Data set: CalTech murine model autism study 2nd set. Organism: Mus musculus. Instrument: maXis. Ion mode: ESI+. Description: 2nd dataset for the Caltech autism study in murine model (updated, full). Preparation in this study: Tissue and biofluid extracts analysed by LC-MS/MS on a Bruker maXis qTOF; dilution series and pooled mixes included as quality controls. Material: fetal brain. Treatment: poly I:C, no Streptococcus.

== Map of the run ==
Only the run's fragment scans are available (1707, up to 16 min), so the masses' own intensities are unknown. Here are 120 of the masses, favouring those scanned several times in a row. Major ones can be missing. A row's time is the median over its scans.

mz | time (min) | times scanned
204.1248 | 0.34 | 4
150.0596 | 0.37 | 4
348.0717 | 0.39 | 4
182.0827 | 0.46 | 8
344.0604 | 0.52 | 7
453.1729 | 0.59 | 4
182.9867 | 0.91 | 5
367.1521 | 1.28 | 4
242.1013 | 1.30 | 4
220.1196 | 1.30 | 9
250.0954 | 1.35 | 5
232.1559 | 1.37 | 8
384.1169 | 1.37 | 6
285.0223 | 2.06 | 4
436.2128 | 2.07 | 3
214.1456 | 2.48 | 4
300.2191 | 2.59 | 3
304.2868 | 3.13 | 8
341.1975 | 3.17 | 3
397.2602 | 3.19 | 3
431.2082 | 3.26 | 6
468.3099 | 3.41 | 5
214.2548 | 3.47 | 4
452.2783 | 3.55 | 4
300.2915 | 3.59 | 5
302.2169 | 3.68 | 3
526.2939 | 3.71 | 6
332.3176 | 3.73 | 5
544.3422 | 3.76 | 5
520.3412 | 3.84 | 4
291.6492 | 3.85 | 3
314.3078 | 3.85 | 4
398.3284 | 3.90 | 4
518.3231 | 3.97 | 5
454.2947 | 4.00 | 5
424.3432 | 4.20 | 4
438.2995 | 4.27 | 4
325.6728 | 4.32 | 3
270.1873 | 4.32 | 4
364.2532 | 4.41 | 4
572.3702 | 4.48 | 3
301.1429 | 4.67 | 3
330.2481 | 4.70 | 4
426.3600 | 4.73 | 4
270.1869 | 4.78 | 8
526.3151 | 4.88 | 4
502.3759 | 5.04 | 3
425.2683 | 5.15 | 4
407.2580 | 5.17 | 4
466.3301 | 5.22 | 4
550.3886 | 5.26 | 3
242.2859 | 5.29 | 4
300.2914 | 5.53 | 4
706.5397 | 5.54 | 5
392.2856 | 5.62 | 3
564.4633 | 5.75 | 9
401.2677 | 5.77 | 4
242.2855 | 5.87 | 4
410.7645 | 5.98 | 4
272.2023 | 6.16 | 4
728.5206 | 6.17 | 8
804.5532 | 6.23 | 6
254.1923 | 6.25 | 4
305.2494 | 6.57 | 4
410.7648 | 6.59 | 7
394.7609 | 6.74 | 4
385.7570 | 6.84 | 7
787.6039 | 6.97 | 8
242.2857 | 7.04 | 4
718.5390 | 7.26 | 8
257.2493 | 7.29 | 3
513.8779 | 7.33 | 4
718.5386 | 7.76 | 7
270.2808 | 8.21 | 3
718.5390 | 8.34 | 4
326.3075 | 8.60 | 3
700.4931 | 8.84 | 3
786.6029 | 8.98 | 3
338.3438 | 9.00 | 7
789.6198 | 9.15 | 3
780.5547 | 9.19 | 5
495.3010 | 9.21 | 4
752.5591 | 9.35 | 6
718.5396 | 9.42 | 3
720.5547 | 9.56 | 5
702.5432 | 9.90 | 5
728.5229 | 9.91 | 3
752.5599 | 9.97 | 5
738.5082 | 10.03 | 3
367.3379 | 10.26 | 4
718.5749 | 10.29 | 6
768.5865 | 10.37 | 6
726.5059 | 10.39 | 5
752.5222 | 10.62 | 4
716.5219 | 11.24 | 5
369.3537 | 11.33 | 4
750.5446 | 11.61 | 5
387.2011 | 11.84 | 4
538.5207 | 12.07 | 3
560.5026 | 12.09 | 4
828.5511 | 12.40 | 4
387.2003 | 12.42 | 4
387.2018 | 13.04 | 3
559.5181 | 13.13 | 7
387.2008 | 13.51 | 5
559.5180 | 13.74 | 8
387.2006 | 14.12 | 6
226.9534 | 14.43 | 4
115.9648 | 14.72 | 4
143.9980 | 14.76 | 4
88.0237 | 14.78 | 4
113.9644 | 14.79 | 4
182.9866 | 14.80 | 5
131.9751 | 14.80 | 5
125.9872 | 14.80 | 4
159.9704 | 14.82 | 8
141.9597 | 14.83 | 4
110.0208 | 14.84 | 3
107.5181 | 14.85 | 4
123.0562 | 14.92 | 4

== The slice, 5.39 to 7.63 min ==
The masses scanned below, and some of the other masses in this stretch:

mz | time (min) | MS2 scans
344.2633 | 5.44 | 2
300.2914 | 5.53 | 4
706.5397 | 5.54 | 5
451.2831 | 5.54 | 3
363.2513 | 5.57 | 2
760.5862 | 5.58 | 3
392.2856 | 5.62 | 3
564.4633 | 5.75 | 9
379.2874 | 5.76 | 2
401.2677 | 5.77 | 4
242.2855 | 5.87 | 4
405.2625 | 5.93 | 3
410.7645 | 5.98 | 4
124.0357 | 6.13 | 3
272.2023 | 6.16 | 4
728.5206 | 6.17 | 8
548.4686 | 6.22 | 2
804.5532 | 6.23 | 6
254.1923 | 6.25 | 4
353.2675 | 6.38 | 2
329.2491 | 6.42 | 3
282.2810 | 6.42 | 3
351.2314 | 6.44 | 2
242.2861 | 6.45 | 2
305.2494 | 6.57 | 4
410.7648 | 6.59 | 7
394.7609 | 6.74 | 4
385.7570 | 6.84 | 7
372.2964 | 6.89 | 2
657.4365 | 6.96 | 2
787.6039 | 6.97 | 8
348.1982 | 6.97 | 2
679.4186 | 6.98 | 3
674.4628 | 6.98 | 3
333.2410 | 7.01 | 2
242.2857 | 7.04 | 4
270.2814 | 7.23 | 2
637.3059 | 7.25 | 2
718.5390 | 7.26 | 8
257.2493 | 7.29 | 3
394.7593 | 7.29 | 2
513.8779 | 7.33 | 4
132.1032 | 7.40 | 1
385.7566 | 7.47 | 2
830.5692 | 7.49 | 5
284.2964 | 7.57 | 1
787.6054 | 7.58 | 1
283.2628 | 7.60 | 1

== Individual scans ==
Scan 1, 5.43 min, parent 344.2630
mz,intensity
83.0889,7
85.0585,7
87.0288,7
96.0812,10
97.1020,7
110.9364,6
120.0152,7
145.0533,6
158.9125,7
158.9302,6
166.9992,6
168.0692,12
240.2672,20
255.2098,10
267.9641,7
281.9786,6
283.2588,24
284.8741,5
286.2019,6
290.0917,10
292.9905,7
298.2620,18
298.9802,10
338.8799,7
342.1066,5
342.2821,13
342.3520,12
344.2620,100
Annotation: By mass alone: 97.1020 C7H13+, 96.0812 C6H10N+.

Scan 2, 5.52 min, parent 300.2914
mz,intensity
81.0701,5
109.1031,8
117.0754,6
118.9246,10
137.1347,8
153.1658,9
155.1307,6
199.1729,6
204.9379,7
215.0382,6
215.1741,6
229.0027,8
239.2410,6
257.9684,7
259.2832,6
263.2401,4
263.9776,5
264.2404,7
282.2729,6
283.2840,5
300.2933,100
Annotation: Ion formula probably C18H38NO2+.

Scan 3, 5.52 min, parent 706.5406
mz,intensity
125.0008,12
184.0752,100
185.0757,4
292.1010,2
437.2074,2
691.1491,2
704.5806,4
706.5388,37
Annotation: [M+H]+ of PC 30:0, C38H76NO8P (rule-based lipid annotation).

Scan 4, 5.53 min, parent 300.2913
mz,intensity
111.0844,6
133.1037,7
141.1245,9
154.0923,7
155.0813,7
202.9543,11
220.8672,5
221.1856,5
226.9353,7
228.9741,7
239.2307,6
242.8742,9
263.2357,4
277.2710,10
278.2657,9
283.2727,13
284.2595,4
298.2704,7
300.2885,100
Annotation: Ion formula probably C18H38NO2+. A better scan would help confirm this.

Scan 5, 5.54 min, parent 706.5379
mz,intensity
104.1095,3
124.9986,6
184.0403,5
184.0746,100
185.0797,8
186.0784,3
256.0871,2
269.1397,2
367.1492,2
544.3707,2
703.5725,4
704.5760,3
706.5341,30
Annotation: PC 30:0, C38H76NO8P, [M+H]+; phosphatidylcholine by its class-specific fragments.

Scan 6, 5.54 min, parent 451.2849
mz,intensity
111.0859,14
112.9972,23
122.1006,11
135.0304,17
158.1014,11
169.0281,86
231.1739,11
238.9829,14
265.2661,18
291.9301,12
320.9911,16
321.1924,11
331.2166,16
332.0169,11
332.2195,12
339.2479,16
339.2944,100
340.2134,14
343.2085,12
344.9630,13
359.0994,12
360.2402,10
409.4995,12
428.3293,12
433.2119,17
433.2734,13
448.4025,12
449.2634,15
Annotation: Ion formula probably C22H44O7P+. A better scan would help confirm this.

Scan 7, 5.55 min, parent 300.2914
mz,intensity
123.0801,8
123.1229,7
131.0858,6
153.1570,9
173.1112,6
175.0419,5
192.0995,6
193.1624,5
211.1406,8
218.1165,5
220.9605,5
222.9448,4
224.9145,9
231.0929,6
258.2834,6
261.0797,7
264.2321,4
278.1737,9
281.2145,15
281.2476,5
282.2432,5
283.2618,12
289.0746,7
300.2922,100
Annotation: Ion formula probably C18H38NO2+. A better scan would help confirm this.

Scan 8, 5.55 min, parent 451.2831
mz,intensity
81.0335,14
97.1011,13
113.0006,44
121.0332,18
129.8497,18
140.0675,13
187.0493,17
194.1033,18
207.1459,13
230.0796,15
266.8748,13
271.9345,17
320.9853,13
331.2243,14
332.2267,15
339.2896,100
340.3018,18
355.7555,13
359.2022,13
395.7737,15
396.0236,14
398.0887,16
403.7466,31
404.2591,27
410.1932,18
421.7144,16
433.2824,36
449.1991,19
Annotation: Ion formula probably C22H44O7P+. A better scan would help confirm this. Much of the strong signal is not assigned to this ion.

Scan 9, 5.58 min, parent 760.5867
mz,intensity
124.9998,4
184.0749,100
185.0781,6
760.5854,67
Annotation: PC 34:1, C42H82NO8P, [M+H]+; phosphatidylcholine by its class-specific fragments.

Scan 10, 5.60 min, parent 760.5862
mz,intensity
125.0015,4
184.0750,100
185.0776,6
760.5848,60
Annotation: Likely formula C42H82NO8P ([M+H]+, ion C42H83NO8P+). (p = 0.96) Likely class: Glycerophospholipids.

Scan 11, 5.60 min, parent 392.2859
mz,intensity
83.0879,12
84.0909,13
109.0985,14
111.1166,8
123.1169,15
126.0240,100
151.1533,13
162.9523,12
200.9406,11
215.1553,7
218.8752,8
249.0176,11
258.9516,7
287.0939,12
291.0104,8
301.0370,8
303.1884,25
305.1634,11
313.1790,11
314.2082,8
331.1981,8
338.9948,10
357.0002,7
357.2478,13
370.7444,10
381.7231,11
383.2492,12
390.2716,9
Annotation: Likely Tau-C18:0, CCCCCCCCCCCCCCCCCC(=O)NCCS(=O)(=O)O or a close isomer (C20H41NO4S, [M+H]+). (p = 0.74). Likely class: Fatty Acyls.
Candidates for C20H41NO4S [M+H]+, with the chance of each:
- 0.45 Tau-C18:0, CCCCCCCCCCCCCCCCCC(=O)NCCS(=O)(=O)O
- 0.55 other

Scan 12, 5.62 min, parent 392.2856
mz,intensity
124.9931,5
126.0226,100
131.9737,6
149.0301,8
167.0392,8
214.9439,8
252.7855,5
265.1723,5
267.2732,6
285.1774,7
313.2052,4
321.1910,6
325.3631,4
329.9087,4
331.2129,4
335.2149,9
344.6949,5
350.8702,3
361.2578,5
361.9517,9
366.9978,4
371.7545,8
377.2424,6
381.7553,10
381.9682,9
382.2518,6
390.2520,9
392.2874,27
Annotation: [M+H]+ of C20H41NO4S; a weak lead is Tau-C18:0, CCCCCCCCCCCCCCCCCC(=O)NCCS(=O)(=O)O or something close to it. (p = 0.63).
Candidates for C20H41NO4S [M+H]+, with the chance of each:
- 0.45 Tau-C18:0, CCCCCCCCCCCCCCCCCC(=O)NCCS(=O)(=O)O
- 0.55 other

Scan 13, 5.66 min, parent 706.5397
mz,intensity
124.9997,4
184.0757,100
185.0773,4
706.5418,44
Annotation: Level 3: PC 30:0 | C38H76NO8P | [M+H]+. Sum composition; the individual chains are not resolved.

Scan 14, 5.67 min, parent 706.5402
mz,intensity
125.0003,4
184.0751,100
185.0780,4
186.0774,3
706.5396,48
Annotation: phosphatidylcholine; PC 30:0; C38H76NO8P; [M+H]+.

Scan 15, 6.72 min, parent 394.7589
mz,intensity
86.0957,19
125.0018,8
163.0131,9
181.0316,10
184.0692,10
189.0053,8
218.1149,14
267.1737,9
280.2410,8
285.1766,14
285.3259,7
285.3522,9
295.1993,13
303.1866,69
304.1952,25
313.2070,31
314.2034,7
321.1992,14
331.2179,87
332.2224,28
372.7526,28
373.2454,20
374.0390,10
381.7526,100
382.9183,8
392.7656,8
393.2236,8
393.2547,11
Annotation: By mass alone: 86.0957 C5H12N+. Commonly read as 86.0957 (leucine or isoleucine immonium), though other structures fit.

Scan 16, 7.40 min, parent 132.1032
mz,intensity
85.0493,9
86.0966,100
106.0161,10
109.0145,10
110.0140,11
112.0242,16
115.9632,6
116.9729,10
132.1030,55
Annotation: Ion formula probably C6H14NO2+. (p = 0.62).
Candidates for C6H13NO2 [M+H]+, with the chance of each:
- 0.12 Leucine, CC(C)CC(N)C(=O)O
- 0.88 other

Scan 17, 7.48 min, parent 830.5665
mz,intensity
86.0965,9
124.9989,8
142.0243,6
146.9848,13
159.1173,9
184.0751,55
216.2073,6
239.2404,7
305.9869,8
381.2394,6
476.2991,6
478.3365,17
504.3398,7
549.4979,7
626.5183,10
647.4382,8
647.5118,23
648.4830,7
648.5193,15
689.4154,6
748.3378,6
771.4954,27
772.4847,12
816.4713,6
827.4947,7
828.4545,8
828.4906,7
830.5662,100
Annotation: Tentatively the lipid PC 40:7;O (C48H82NO9P, [M+H-H2O]+). A better scan would help confirm this. (p = 0.68)

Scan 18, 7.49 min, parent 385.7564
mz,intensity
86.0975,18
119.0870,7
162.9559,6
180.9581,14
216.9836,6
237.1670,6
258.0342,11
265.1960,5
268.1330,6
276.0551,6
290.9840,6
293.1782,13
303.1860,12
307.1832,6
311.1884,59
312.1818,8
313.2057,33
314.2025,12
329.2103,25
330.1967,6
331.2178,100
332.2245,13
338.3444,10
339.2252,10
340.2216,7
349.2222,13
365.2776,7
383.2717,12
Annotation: By mass alone: 119.0870 C9H11+, 86.0975 C5H12N+. Commonly read as 86.0975 (leucine or isoleucine immonium), though other structures fit.

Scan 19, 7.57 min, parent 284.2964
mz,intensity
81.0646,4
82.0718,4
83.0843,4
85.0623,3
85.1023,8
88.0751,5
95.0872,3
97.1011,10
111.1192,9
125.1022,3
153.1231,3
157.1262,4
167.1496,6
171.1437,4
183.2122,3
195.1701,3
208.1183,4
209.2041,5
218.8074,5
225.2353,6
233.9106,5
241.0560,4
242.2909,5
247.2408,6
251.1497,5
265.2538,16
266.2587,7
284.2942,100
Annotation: Ion formula probably C18H38NO+.

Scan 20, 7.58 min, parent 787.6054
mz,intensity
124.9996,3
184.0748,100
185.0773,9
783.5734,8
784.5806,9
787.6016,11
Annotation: The ion is C44H85NO8P+. (p = 0.92) Likely class: Glycerophospholipids. What was isolated is the M+1 isotope of that ion.

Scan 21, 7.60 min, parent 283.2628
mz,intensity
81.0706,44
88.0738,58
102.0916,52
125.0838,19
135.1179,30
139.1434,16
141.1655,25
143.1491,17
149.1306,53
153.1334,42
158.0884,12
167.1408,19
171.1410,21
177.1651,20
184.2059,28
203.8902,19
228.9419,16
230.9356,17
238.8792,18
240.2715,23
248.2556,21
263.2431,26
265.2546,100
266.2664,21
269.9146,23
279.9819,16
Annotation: Likely formula C18H34O2 ([M+H]+, ion C18H35O2+). Much of the strong signal is not assigned to this ion.

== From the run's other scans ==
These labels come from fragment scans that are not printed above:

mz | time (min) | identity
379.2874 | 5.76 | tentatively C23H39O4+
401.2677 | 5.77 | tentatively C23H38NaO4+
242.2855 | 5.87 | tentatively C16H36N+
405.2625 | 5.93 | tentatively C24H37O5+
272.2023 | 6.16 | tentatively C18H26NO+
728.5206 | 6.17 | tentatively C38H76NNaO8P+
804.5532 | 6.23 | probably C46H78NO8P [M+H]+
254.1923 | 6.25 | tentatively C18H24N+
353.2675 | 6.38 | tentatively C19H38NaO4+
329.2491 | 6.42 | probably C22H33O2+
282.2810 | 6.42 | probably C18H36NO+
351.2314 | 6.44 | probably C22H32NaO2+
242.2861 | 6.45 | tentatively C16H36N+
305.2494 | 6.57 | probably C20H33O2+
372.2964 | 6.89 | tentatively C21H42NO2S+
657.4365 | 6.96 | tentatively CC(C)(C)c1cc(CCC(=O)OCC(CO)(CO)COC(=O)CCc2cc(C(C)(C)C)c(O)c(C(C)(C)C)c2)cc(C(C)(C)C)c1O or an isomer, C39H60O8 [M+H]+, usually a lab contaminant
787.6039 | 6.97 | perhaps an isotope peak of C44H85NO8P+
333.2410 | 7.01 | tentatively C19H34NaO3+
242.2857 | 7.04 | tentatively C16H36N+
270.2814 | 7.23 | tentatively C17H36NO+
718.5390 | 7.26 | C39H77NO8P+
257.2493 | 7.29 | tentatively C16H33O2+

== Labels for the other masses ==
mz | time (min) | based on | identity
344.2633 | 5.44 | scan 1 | unknown
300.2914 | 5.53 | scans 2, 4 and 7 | tentatively C18H38NO2+
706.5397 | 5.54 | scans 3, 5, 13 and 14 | PC 30:0, C38H76NO8P [M+H]+
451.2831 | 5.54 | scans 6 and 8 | tentatively C22H44O7P+
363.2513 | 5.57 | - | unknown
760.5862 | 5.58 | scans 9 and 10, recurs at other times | PC 34:1, C42H82NO8P [M+H]+ (perhaps background, or a peak's tail)
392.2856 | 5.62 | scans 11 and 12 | likely Tau-C18:0 or an isomer, C20H41NO4S [M+H]+
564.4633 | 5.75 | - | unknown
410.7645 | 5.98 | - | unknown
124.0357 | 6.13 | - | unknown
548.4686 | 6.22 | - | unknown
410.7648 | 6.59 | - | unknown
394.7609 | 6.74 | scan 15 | unknown
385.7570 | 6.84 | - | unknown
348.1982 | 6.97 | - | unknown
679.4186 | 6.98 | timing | probably [M+Na]+ of the molecule that gives 657.4365 (C39H60O8), usually a lab contaminant
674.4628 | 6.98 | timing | probably [M+NH4]+ of the molecule that gives 657.4365 (C39H60O8), usually a lab contaminant
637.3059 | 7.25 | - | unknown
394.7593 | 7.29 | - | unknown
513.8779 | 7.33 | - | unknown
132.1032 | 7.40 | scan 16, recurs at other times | tentatively C6H14NO2+ (perhaps background, or a peak's tail)
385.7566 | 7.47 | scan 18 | unknown
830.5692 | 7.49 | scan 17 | tentatively PC 40:7;O, C48H82NO9P [M+H-H2O]+
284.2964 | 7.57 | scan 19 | tentatively C18H38NO+
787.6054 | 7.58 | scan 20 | perhaps an isotope peak of C44H85NO8P+
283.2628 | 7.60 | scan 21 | probably C18H34O2 [M+H]+ (the spectrum may be mixed)

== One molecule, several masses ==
- At 6.96 min, 3 masses probably come from one molecule, tentatively CC(C)(C)c1cc(CCC(=O)OCC(CO)(CO)COC(=O)CCc2cc(C(C)(C)C)c(O)c(C(C)(C)C)c2)cc(C(C)(C)C)c1O or an isomer (C39H60O8), usually a lab contaminant: 657.4365 [M+H]+, 679.4186 [M+Na]+ and 674.4628 [M+NH4]+.